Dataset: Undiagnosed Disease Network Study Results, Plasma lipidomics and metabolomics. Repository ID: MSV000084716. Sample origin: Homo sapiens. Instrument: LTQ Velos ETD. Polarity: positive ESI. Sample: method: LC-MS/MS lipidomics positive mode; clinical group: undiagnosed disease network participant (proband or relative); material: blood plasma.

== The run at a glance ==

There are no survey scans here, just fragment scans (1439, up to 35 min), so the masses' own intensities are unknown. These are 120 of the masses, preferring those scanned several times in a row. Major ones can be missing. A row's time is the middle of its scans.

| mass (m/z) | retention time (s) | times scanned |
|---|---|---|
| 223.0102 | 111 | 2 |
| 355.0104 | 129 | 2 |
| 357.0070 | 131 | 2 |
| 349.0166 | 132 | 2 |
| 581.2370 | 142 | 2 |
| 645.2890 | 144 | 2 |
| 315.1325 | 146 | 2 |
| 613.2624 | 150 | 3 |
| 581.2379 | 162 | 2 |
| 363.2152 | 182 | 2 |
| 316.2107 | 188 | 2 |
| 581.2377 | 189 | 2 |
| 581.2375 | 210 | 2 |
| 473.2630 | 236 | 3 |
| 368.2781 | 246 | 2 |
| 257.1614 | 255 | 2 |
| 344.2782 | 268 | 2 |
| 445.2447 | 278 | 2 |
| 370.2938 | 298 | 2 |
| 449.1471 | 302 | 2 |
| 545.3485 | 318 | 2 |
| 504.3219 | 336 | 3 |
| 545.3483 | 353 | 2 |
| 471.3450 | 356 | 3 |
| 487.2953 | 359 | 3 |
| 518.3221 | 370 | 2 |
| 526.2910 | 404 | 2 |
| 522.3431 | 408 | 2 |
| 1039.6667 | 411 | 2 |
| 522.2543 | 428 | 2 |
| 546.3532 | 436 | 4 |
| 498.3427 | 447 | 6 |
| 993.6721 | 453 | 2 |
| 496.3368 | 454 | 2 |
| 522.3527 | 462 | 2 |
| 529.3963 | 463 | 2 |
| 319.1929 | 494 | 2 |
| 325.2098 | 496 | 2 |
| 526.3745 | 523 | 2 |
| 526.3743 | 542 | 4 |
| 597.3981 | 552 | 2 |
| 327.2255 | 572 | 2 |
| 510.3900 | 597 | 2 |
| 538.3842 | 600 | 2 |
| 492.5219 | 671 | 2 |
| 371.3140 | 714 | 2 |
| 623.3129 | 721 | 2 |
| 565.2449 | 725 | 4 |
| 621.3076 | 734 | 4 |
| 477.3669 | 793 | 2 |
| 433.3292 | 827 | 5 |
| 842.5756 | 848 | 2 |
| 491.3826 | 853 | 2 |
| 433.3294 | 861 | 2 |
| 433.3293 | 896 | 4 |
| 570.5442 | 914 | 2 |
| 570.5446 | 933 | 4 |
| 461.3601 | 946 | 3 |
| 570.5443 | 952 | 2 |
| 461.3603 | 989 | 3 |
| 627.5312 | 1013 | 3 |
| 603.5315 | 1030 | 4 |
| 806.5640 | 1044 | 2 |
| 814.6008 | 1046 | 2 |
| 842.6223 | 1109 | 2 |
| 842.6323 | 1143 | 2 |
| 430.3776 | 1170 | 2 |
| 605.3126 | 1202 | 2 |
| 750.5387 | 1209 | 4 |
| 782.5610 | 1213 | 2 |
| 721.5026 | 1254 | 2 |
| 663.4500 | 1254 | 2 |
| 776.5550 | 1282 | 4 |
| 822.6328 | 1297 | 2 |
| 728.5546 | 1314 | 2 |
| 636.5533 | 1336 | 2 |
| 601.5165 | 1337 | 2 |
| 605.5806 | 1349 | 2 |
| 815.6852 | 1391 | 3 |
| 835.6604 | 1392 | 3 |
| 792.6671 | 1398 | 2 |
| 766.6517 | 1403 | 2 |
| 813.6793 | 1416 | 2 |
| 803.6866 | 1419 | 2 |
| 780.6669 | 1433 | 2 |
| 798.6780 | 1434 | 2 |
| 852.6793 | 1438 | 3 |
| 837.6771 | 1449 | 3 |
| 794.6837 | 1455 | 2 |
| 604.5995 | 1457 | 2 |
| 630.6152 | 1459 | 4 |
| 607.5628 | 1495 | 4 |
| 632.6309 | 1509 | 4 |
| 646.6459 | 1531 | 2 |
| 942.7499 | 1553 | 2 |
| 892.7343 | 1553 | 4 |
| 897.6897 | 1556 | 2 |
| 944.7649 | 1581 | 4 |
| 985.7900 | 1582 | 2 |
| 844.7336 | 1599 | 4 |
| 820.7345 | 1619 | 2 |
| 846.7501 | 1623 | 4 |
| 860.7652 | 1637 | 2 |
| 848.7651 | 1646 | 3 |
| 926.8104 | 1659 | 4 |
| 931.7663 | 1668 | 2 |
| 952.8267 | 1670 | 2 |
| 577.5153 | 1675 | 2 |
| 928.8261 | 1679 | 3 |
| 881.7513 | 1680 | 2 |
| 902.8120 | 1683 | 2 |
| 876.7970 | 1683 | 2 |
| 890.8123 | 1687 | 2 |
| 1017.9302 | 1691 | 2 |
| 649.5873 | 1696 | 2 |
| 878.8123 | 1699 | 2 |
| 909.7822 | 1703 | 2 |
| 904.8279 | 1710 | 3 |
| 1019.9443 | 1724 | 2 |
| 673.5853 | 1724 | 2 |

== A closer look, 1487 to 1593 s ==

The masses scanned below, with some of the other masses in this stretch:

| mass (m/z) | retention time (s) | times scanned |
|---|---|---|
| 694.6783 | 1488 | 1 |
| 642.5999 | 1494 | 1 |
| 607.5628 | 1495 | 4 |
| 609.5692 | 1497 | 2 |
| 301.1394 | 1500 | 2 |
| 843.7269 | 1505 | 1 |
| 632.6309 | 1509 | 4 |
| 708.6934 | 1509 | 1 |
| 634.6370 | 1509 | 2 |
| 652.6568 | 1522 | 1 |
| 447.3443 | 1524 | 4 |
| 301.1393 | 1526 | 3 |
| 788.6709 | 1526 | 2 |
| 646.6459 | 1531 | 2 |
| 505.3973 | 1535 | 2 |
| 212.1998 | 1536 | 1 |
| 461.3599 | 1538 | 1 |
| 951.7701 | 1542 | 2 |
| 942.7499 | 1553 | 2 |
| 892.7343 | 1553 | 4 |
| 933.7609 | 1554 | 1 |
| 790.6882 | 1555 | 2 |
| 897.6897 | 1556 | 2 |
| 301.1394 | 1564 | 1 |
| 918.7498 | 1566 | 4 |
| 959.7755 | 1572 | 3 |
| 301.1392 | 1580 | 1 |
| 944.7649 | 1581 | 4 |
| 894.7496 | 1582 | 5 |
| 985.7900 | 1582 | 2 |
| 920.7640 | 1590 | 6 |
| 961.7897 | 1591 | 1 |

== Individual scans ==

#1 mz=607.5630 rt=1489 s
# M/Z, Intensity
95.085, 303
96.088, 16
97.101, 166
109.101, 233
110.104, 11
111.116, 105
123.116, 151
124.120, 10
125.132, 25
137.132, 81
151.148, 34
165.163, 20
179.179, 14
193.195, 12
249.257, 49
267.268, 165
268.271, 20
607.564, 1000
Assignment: Composition C39H75O4+; not identified further. (p = 1.00). Likely class: Glycerolipids.
Peak assignments: 95.085 C7H11+; 97.101 C7H13+; 109.101 C8H13+; 111.116 C8H15+; 123.116 C9H15+; 125.132 C9H17+; 137.132 C10H17+; 151.148 C11H19+; 165.163 C12H21+; 179.179 C13H23+; 249.257 C18H33+; 267.268 C18H35O+; 607.564 C39H75O4+ precursor

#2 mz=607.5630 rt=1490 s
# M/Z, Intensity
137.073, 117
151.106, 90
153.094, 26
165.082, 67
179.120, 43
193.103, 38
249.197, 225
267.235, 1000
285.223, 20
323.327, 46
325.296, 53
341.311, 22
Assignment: Composition C39H75O4+; not identified further. A better scan would help confirm this.

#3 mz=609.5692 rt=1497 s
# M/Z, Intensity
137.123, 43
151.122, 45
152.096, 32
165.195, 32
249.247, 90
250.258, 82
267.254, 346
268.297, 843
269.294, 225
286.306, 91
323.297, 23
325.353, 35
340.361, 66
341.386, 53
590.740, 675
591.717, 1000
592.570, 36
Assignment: Composition C39H75O4+; not identified further. What was isolated is the M+2 isotope of that ion.

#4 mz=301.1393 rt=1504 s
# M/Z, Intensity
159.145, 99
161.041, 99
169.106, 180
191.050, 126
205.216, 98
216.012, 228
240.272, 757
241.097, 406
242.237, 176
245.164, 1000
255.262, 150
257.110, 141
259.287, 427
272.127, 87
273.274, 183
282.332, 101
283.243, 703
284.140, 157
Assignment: Tentative composition C16H22NaO4+. A better scan would help confirm this. Much of the strong signal is not assigned to this ion.

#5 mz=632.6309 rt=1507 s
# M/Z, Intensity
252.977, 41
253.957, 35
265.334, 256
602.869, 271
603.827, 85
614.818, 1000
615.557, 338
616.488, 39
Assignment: Tentative composition C42H82NO2+. A better scan would help confirm this. Much of the strong signal is not assigned to this ion.

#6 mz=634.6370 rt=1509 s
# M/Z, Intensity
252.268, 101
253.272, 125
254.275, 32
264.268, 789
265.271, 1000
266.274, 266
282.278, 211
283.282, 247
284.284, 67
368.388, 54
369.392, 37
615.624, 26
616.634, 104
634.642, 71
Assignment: Tentative composition C42H82NO2+. What was isolated is the M+2 isotope of that ion.

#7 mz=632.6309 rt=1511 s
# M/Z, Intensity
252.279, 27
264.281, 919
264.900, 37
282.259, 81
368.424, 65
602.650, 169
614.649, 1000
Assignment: Tentative composition C42H82NO2+. A better scan would help confirm this. Much of the strong signal is not assigned to this ion.

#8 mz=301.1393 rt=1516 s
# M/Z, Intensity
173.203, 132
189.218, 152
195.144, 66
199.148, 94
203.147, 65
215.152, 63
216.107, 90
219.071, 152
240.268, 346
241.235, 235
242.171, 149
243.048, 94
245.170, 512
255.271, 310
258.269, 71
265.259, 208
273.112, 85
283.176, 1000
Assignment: Tentative composition C16H22NaO4+. A better scan would help confirm this.

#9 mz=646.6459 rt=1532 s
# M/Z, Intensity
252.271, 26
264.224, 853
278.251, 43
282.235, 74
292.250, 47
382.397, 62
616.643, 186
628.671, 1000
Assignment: Composition C43H84NO2+; not identified further. A better scan would help confirm this. Much of the strong signal is not assigned to this ion.

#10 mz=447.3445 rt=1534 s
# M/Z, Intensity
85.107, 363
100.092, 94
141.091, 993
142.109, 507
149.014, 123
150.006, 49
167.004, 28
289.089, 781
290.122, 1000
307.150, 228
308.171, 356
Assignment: Tentative composition C28H47O4+. A better scan would help confirm this. Much of the strong signal is not assigned to this ion.

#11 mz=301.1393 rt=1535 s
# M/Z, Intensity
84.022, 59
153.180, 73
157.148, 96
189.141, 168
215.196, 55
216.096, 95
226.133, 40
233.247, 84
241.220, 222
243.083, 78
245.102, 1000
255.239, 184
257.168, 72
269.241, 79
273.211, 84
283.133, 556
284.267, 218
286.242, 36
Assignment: Tentative composition C16H22NaO4+. A better scan would help confirm this.

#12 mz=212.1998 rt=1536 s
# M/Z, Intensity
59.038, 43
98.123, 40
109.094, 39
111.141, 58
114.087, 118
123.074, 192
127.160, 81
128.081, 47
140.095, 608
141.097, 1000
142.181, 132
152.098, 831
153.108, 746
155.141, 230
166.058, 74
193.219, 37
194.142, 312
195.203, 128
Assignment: Tentative composition C13H26NO+. Much of the strong signal is not assigned to this ion.

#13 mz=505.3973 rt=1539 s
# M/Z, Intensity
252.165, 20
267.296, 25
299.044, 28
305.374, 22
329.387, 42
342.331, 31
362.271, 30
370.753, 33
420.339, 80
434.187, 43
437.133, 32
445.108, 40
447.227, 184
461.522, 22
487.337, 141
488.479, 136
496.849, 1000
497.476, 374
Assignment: Tentative composition C30H53N2O4+. A better scan would help confirm this. Much of the strong signal is not assigned to this ion.

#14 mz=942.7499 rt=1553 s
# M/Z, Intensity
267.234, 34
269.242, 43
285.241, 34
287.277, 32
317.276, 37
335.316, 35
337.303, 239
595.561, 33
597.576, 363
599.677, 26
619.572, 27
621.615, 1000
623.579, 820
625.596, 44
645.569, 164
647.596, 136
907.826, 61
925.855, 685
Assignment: Tentative composition C61H100NO6+.

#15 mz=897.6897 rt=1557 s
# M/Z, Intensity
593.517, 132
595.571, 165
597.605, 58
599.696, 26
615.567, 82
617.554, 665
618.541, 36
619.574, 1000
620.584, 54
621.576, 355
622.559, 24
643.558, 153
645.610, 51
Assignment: Ion C57H94NaO6+, likely [M+Na]+ of C57H94O6; structure open. (p = 0.89). Likely class: Glycerolipids. A better scan would help confirm this.
Peak assignments: 619.574 C42H76NaO+; 621.576 C38H78NaO4+

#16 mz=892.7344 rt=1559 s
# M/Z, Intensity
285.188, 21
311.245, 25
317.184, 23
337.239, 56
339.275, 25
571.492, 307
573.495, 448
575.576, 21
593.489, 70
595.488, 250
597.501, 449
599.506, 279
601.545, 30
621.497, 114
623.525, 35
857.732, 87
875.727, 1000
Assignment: Elutes with scan 15, and together they fit one molecule, C57H94O6, as [M+Na]+ there and [M+NH4]+ here. The ion is then C57H98NO6+.

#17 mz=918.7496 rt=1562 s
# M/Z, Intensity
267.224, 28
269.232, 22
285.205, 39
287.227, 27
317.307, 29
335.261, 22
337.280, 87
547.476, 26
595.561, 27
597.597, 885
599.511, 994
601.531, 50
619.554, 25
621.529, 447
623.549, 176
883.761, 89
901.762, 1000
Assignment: Composition C59H100NO6+; not identified further. (p = 0.92). Likely class: Glycerolipids.
Peak assignments: 597.597 C42H77O+; 601.531 C43H69O+; 621.529 C38H71NO5+•

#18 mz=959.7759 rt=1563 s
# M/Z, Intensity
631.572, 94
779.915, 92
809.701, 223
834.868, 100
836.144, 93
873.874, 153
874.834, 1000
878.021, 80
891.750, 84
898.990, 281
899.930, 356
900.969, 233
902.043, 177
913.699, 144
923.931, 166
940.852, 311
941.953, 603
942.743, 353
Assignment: Composition C61H103N2O6+; not identified further. This ion alone may not settle the call.

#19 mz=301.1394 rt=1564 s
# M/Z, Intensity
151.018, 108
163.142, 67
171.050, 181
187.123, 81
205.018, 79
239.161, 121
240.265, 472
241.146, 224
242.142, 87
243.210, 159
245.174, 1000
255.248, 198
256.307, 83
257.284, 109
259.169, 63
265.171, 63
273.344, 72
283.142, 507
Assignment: Tentative composition C16H22NaO4+. A better scan would help confirm this.

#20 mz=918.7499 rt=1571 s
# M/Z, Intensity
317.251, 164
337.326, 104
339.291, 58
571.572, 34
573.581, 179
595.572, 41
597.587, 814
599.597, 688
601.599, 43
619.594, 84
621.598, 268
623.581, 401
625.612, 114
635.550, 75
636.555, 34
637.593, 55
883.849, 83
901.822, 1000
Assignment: Tentative composition C59H100NO6+.

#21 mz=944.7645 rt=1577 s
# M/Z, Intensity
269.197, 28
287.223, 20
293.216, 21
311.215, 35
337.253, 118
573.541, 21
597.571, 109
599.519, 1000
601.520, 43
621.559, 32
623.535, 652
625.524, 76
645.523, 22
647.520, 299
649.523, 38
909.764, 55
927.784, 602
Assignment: Tentative composition C61H102NO6+.
Peak assignments: 337.253 C24H33O+; 599.519 C43H67O+; 647.520 C40H71O6+

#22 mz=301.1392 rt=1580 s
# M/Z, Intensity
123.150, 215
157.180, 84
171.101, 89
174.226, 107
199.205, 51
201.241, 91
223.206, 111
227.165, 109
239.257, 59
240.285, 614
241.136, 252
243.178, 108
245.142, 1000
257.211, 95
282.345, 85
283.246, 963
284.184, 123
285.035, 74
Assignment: Tentative composition C16H22NaO4+. A better scan would help confirm this. Much of the strong signal is not assigned to this ion.

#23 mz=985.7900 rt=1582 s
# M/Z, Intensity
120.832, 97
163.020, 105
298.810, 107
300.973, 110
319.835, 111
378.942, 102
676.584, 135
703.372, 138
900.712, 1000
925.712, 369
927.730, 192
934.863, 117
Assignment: Tentative composition C63H105N2O6+. This ion alone may not settle the call.

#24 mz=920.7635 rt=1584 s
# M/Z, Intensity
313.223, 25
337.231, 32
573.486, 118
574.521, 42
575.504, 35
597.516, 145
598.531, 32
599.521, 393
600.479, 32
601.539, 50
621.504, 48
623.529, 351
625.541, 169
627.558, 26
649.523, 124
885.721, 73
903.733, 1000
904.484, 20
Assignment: Tentative composition C59H102NO6+. A better scan would help confirm this.

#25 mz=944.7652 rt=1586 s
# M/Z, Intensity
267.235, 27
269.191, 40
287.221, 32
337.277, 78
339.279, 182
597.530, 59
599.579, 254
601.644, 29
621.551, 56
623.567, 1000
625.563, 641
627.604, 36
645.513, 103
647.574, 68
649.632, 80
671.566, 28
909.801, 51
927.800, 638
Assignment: Tentative composition C61H102NO6+.

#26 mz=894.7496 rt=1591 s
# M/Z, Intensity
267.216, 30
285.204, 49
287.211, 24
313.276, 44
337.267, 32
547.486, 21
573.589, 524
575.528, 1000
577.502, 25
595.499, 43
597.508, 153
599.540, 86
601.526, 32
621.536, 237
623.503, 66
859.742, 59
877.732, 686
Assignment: Tentative composition C57H100NO6+.

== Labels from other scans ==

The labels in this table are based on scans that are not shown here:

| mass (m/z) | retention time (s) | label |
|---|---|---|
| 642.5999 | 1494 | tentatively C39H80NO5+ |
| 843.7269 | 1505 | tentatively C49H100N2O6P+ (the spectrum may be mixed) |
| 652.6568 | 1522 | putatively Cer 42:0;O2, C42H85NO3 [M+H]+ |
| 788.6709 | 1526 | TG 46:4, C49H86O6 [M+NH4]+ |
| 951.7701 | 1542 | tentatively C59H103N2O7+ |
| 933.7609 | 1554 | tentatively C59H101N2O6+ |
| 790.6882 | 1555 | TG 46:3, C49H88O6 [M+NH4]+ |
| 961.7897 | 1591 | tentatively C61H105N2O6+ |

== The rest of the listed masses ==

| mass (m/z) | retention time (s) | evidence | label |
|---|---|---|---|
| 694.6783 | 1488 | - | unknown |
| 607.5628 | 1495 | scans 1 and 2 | C39H75O4+ |
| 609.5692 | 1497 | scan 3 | perhaps an isotope peak of C39H75O4+ |
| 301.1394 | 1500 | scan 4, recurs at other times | tentatively C16H22NaO4+ (the spectrum may be mixed) (perhaps background, or a peak's tail) |
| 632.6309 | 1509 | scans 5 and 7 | tentatively C42H82NO2+ (the spectrum may be mixed) |
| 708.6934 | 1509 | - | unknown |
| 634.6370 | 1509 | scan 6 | perhaps an isotope peak of C42H82NO2+ |
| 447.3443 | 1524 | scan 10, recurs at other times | tentatively C28H47O4+ (the spectrum may be mixed) (perhaps background, or a peak's tail) |
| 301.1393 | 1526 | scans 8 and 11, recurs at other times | tentatively C16H22NaO4+ (perhaps background, or a peak's tail) |
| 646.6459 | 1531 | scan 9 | probably C43H84NO2+ (the spectrum may be mixed) |
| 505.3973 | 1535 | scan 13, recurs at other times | tentatively C30H53N2O4+ (the spectrum may be mixed) (perhaps background, or a peak's tail) |
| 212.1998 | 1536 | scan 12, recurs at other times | tentatively C13H26NO+ (the spectrum may be mixed) (perhaps background, or a peak's tail) |
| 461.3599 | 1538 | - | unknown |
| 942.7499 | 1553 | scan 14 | tentatively C61H100NO6+ |
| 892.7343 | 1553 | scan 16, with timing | probably [M+NH4]+ of the molecule that gives 897.6897 (C57H94O6) |
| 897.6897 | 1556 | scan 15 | probably C57H94O6 [M+Na]+ |
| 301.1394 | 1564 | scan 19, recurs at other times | tentatively C16H22NaO4+ (perhaps background, or a peak's tail) |
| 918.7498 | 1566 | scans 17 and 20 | C59H100NO6+ |
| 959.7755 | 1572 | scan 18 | probably C61H103N2O6+ |
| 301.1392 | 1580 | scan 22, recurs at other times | tentatively C16H22NaO4+ (the spectrum may be mixed) (perhaps background, or a peak's tail) |
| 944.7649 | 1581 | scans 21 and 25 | tentatively C61H102NO6+ |
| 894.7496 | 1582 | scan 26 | tentatively C57H100NO6+ |
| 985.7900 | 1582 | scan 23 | tentatively C63H105N2O6+ |
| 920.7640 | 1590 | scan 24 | tentatively C59H102NO6+ |

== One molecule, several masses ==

- At 1556 s, 2 masses probably come from one molecule, C57H94O6: 897.6897 [M+Na]+ and 892.7343 [M+NH4]+.